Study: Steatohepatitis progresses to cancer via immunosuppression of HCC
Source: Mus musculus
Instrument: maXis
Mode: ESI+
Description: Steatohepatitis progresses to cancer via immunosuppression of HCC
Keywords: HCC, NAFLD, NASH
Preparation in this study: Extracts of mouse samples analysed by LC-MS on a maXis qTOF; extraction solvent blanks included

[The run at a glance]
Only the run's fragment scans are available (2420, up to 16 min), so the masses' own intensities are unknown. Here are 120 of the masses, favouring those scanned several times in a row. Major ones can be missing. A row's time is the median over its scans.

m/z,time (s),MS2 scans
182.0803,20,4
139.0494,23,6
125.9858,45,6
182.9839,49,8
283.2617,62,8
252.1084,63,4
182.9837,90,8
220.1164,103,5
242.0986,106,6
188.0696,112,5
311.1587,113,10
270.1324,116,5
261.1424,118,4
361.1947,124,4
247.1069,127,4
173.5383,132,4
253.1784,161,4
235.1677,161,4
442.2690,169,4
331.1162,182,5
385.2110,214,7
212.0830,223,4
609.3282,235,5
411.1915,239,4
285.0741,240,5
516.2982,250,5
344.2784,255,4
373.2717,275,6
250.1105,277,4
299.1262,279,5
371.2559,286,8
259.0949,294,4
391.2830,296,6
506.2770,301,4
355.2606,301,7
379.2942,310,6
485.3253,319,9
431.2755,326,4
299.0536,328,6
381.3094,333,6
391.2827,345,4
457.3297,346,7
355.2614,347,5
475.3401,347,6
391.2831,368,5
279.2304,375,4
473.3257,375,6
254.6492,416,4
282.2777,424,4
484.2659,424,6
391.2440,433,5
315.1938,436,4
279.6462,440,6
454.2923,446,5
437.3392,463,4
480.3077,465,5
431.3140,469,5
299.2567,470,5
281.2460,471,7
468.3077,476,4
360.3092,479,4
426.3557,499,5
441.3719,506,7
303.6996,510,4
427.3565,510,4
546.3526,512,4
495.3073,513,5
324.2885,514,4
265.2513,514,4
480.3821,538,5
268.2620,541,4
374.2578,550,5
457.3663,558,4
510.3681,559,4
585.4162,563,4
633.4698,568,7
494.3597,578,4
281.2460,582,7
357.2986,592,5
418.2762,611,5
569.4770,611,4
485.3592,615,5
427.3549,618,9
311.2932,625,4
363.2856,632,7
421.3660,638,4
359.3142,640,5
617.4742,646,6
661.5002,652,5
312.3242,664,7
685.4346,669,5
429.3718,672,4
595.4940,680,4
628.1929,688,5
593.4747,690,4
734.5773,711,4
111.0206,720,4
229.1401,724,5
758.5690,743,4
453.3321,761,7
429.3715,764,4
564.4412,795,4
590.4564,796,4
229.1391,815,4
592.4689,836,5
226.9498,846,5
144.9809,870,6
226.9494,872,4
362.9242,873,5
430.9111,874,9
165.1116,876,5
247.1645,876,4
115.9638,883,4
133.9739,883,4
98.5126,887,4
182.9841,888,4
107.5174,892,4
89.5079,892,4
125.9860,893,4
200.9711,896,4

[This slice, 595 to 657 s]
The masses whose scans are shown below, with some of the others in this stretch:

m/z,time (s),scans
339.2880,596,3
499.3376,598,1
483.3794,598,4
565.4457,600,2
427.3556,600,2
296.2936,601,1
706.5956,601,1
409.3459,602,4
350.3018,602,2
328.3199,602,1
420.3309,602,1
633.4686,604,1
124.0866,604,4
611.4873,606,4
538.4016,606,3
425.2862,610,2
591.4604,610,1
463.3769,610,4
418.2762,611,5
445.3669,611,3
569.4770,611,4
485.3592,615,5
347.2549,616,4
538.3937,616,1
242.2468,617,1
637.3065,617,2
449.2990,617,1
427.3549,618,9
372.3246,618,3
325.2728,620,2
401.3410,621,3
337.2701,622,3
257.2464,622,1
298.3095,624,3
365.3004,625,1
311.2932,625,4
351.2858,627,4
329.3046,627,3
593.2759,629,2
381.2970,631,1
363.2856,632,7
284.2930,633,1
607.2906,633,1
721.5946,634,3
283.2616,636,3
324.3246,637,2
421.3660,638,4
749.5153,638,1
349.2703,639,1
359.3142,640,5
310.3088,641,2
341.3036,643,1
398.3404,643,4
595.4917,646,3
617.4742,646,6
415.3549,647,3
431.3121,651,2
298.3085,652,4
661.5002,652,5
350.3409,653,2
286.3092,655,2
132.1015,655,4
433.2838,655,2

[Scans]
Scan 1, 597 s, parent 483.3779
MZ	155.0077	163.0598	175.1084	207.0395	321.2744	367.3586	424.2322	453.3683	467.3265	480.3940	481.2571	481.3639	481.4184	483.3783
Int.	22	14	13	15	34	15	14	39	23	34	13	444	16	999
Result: Tentative composition C30H52NaO3+. A better scan would help confirm this.

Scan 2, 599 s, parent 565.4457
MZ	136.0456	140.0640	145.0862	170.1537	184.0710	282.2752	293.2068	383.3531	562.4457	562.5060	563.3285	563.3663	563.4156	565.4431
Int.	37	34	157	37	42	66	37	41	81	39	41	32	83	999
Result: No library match. No confident formula. Small ions: 170.1537 C10H20NO+.

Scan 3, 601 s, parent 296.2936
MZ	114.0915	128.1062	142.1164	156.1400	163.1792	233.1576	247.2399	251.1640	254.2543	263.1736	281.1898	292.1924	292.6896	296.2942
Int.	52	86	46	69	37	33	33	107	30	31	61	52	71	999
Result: Tentative composition C19H38NO+.

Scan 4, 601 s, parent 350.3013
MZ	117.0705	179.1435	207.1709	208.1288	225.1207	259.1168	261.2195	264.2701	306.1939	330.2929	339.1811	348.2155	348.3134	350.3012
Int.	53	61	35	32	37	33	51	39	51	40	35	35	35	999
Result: Tentative composition C20H41NNaO2+. Another ion of the same compound would help confirm this.

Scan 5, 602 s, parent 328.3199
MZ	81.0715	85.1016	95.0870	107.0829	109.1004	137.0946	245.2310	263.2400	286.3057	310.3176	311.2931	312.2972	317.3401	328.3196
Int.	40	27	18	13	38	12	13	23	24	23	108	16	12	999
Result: Ion formula C20H42NO2+; adduct and structure open.

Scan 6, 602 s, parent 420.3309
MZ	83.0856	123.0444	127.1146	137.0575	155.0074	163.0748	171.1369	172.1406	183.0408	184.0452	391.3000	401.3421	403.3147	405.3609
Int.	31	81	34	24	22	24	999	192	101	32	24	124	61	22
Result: [M+NH4]+ of C22H42O6; probably Triethylene glycol bis(2-ethylhexanoate), CCCCC(CC)C(=O)OCCOCCOCCOC(=O)C(CC)CCCC or a near isomer. A better scan would help confirm this.
Ranked candidates for C22H42O6 [M+NH4]+: Triethylene glycol bis(2-ethylhexanoate), CCCCC(CC)C(=O)OCCOCCOCCOC(=O)C(CC)CCCC 0.27; something else 0.73
Annotated peaks: 171.1369 C10H19O2+; 123.0444 C7H7O2+

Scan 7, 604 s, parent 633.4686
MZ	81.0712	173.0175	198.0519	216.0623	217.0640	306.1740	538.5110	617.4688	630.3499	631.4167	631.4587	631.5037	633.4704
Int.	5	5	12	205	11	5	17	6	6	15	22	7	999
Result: Tentative composition C36H66NaO7+. Another ion of the same compound would help confirm this.
Annotated peaks: 633.4704 precursor; 216.0623 C9H12O6+•

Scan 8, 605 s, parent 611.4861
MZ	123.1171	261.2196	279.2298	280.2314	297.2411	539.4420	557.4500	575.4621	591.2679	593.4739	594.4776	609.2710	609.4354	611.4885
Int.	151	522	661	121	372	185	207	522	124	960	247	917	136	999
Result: Tentative composition C36H67O7+.
Annotated peaks: 611.4885 precursor; 593.4739 C36H65O6+ (loss of H2O); 575.4621 C36H63O5+ (loss of 2 H2O); 557.4500 C36H61O4+ (loss of 3 H2O); 539.4420 C36H59O3+; 297.2411 C18H33O3+; 279.2298 C18H31O2+; 261.2196 C18H29O+; 123.1171 C9H15+

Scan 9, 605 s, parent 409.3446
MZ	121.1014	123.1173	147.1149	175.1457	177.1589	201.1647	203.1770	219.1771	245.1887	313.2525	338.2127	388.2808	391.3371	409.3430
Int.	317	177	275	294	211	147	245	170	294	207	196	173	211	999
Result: Tentative composition C29H45O+.

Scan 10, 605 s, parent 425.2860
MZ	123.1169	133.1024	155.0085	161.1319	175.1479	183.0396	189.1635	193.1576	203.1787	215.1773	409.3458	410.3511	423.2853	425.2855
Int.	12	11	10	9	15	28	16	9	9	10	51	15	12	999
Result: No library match. No confident formula. Small ions: 161.1319 C12H17+, 123.1169 C9H15+.

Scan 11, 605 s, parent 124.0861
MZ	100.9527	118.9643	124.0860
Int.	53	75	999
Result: Tentative composition C6H10N3+. A better scan would help confirm this.

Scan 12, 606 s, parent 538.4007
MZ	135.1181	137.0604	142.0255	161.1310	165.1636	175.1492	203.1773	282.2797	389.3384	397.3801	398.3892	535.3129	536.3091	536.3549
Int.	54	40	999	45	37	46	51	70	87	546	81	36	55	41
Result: Likely formula C31H56NO4P ([M+H]+, ion C31H57NO4P+).
Annotated peaks: 397.3801 C29H49+; 203.1773 C15H23+; 161.1310 C12H17+; 142.0255 C2H9NO4P+

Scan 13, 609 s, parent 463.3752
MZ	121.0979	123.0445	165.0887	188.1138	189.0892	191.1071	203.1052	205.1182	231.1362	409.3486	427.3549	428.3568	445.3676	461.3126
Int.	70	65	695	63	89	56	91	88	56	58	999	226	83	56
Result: Ion formula C29H51O4+; adduct and structure open. A better scan would help confirm this.
Annotated peaks: 445.3676 C29H49O3+ (loss of H2O); 427.3549 C29H47O2+ (loss of 2 H2O); 231.1362 C15H19O2+; 203.1052 C13H15O2+; 189.0892 C12H13O2+

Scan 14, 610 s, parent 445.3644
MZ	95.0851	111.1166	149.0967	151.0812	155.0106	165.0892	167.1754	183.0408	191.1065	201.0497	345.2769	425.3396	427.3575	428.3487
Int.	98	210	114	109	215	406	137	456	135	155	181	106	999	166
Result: Tentative composition C29H49O3+.
Annotated peaks: 427.3575 C29H47O2+ (loss of H2O); 345.2769 C23H37O2+; 191.1065 C12H15O2+; 165.0892 C10H13O2+; 111.1166 C8H15+; 95.0851 C7H11+

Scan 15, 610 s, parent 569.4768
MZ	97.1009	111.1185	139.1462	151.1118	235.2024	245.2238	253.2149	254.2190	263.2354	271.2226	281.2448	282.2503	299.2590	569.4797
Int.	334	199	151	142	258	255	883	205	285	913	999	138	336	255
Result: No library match. No confident formula. Small ions: 151.1118 C10H15O+, 139.1462 C10H19+, 97.1009 C7H13+.

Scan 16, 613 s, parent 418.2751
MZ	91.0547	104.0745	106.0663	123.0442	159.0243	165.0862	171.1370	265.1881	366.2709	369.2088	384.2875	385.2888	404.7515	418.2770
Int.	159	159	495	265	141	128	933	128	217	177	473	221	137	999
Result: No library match. No confident formula. Neutral losses: H2S to 384.2875. Small ions: 123.0442 C7H7O2+, 91.0547 C7H7+.

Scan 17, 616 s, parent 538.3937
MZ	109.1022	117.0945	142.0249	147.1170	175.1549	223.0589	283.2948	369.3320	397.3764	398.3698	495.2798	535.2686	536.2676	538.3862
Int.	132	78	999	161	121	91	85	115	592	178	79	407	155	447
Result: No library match. No confident formula. Neutral losses: C2H8NO4P to 397.3764. Small ions: 147.1170 C11H15+.

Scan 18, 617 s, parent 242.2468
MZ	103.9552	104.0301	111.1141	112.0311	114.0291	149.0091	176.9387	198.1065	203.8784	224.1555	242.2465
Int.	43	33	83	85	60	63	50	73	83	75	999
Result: Ion formula C15H32NO+; adduct and structure open. A better scan would help confirm this.

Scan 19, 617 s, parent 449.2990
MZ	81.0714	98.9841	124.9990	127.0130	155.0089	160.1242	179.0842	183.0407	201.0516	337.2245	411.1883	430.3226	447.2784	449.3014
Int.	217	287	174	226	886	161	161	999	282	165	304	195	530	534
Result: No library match. No confident formula.

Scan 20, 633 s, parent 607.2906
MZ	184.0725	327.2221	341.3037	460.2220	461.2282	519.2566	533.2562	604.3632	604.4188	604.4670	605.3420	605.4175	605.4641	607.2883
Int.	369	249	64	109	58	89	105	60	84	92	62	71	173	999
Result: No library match. No confident formula.

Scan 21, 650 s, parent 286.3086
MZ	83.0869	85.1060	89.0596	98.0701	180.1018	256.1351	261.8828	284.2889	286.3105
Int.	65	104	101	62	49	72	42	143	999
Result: Tentative composition C18H40NO+. A better scan would help confirm this.

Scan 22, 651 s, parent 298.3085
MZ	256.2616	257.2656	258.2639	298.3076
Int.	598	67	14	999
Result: Likely formula C19H39NO ([M+H]+, ion C19H40NO+). Class: Fatty Acyls. A better scan would help confirm this.
Annotated peaks: 298.3076 precursor; 256.2616 C16H34NO+ (loss of C3H6)

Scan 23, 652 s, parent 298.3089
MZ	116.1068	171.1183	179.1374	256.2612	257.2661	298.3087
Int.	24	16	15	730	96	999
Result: Likely formula C19H39NO ([M+H]+, ion C19H40NO+). Class: Fatty Acyls. A better scan would help confirm this.
Annotated peaks: 298.3087 precursor; 256.2612 C16H34NO+ (loss of C3H6)

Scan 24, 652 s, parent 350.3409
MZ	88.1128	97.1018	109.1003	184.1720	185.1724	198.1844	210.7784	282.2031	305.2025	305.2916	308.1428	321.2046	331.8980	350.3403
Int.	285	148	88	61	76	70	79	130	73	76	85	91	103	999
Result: Tentative composition C23H44NO+.

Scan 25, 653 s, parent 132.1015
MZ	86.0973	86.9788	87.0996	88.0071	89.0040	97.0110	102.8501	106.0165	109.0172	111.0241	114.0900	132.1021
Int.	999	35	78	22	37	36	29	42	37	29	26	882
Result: Ion formula C6H14NO2+; adduct and structure open. A better scan would help confirm this.

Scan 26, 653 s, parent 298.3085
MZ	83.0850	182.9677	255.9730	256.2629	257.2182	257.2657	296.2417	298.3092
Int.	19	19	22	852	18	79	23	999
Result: Likely formula C19H39NO ([M+H]+, ion C19H40NO+). A better scan would help confirm this.
Annotated peaks: 298.3092 precursor; 256.2629 C16H34NO+ (loss of C3H6)

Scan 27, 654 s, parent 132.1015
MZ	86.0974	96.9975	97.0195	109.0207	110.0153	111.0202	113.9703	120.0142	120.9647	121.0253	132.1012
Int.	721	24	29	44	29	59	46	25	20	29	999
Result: Ion formula C6H14NO2+; adduct and structure open. A better scan would help confirm this.

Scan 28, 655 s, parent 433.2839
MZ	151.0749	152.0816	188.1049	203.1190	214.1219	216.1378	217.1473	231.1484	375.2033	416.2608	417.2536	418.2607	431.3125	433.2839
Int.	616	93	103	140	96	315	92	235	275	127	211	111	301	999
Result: Likely CCOc1ccc2c(c1)C(C)=CC(C)(C)N2c1cc(OCC)cc2c1NC(C)(C)C=C2C (C28H36N2O2, [M+H]+). A better scan would help confirm this.
Ranked candidates for C28H36N2O2 [M+H]+: CCOc1ccc2c(c1)C(C)=CC(C)(C)N2c1cc(OCC)cc2c1NC(C)(C)C=C2C 0.75; something else 0.25
Annotated peaks: 433.2839 precursor; 418.2607 C27H34N2O2+•; 417.2536 C27H33N2O2+ (loss of CH4); 375.2033 C24H27N2O2+ (loss of C4H10); 231.1484 C14H19N2O+; 216.1378 C14H18NO+; 214.1219 C14H16NO+; 188.1049 C12H14NO+; 152.0816 C9H12O2+•; 151.0749 C9H11O2+

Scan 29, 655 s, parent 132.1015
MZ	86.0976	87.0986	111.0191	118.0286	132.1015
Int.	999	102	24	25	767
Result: Ion formula C6H14NO2+; adduct and structure open. A better scan would help confirm this.

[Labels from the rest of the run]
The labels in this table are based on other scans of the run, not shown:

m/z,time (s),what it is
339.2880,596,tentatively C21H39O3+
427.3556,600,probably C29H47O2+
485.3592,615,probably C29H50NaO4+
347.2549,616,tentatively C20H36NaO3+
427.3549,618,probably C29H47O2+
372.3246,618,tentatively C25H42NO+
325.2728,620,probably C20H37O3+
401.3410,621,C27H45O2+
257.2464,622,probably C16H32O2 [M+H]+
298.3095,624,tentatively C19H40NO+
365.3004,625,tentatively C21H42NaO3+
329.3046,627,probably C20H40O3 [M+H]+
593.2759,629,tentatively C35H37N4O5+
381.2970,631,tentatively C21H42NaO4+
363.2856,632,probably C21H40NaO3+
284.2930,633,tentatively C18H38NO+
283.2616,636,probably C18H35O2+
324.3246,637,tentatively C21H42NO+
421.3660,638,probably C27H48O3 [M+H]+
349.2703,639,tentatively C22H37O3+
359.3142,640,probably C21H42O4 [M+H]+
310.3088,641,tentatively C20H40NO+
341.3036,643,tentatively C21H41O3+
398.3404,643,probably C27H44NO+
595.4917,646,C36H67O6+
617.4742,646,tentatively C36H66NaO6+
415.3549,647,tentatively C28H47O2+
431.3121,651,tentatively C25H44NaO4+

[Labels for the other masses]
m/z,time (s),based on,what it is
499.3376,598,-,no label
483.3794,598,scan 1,tentatively C30H52NaO3+
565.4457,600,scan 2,no label
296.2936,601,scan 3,tentatively C19H38NO+
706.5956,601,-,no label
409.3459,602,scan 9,tentatively C29H45O+
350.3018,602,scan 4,tentatively C20H41NNaO2+
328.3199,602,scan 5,probably C20H42NO2+
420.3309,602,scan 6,"likely Triethylene glycol bis(2-ethylhexanoate) or an isomer, C22H42O6 [M+NH4]+, usually a lab contaminant"
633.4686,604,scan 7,tentatively C36H66NaO7+
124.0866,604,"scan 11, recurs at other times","tentatively C6H10N3+ (perhaps background, or a peak's tail)"
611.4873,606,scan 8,tentatively C36H67O7+
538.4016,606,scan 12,probably C31H56NO4P [M+H]+
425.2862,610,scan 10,no label
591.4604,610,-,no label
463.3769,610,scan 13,probably C29H51O4+
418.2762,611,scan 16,no label
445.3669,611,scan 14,tentatively C29H49O3+
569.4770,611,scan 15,no label
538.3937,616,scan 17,no label
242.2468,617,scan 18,probably C15H32NO+
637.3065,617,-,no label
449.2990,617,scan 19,no label
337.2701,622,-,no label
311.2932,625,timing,probably [M+H-H2O]+ of the molecule that gives 329.3046 (C20H40O3)
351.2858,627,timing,probably [M+Na]+ of the molecule that gives 329.3046 (C20H40O3)
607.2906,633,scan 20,no label
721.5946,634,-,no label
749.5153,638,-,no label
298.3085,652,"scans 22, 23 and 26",probably C19H39NO [M+H]+
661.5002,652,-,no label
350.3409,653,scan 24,tentatively C23H44NO+
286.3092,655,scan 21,tentatively C18H40NO+
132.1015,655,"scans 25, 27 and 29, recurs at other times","probably C6H14NO2+ (perhaps background, or a peak's tail)"
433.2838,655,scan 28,"likely CCOc1ccc2c(c1)C(C)=CC(C)(C)N2c1cc(OCC)cc2c1NC(C)(C)C=C2C, C28H36N2O2 [M+H]+, usually a lab contaminant"

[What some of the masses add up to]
- At 627 s, 3 masses probably come from one molecule, C20H40O3: 329.3046 [M+H]+, 351.2858 [M+Na]+ and 311.2932 [M+H-H2O]+.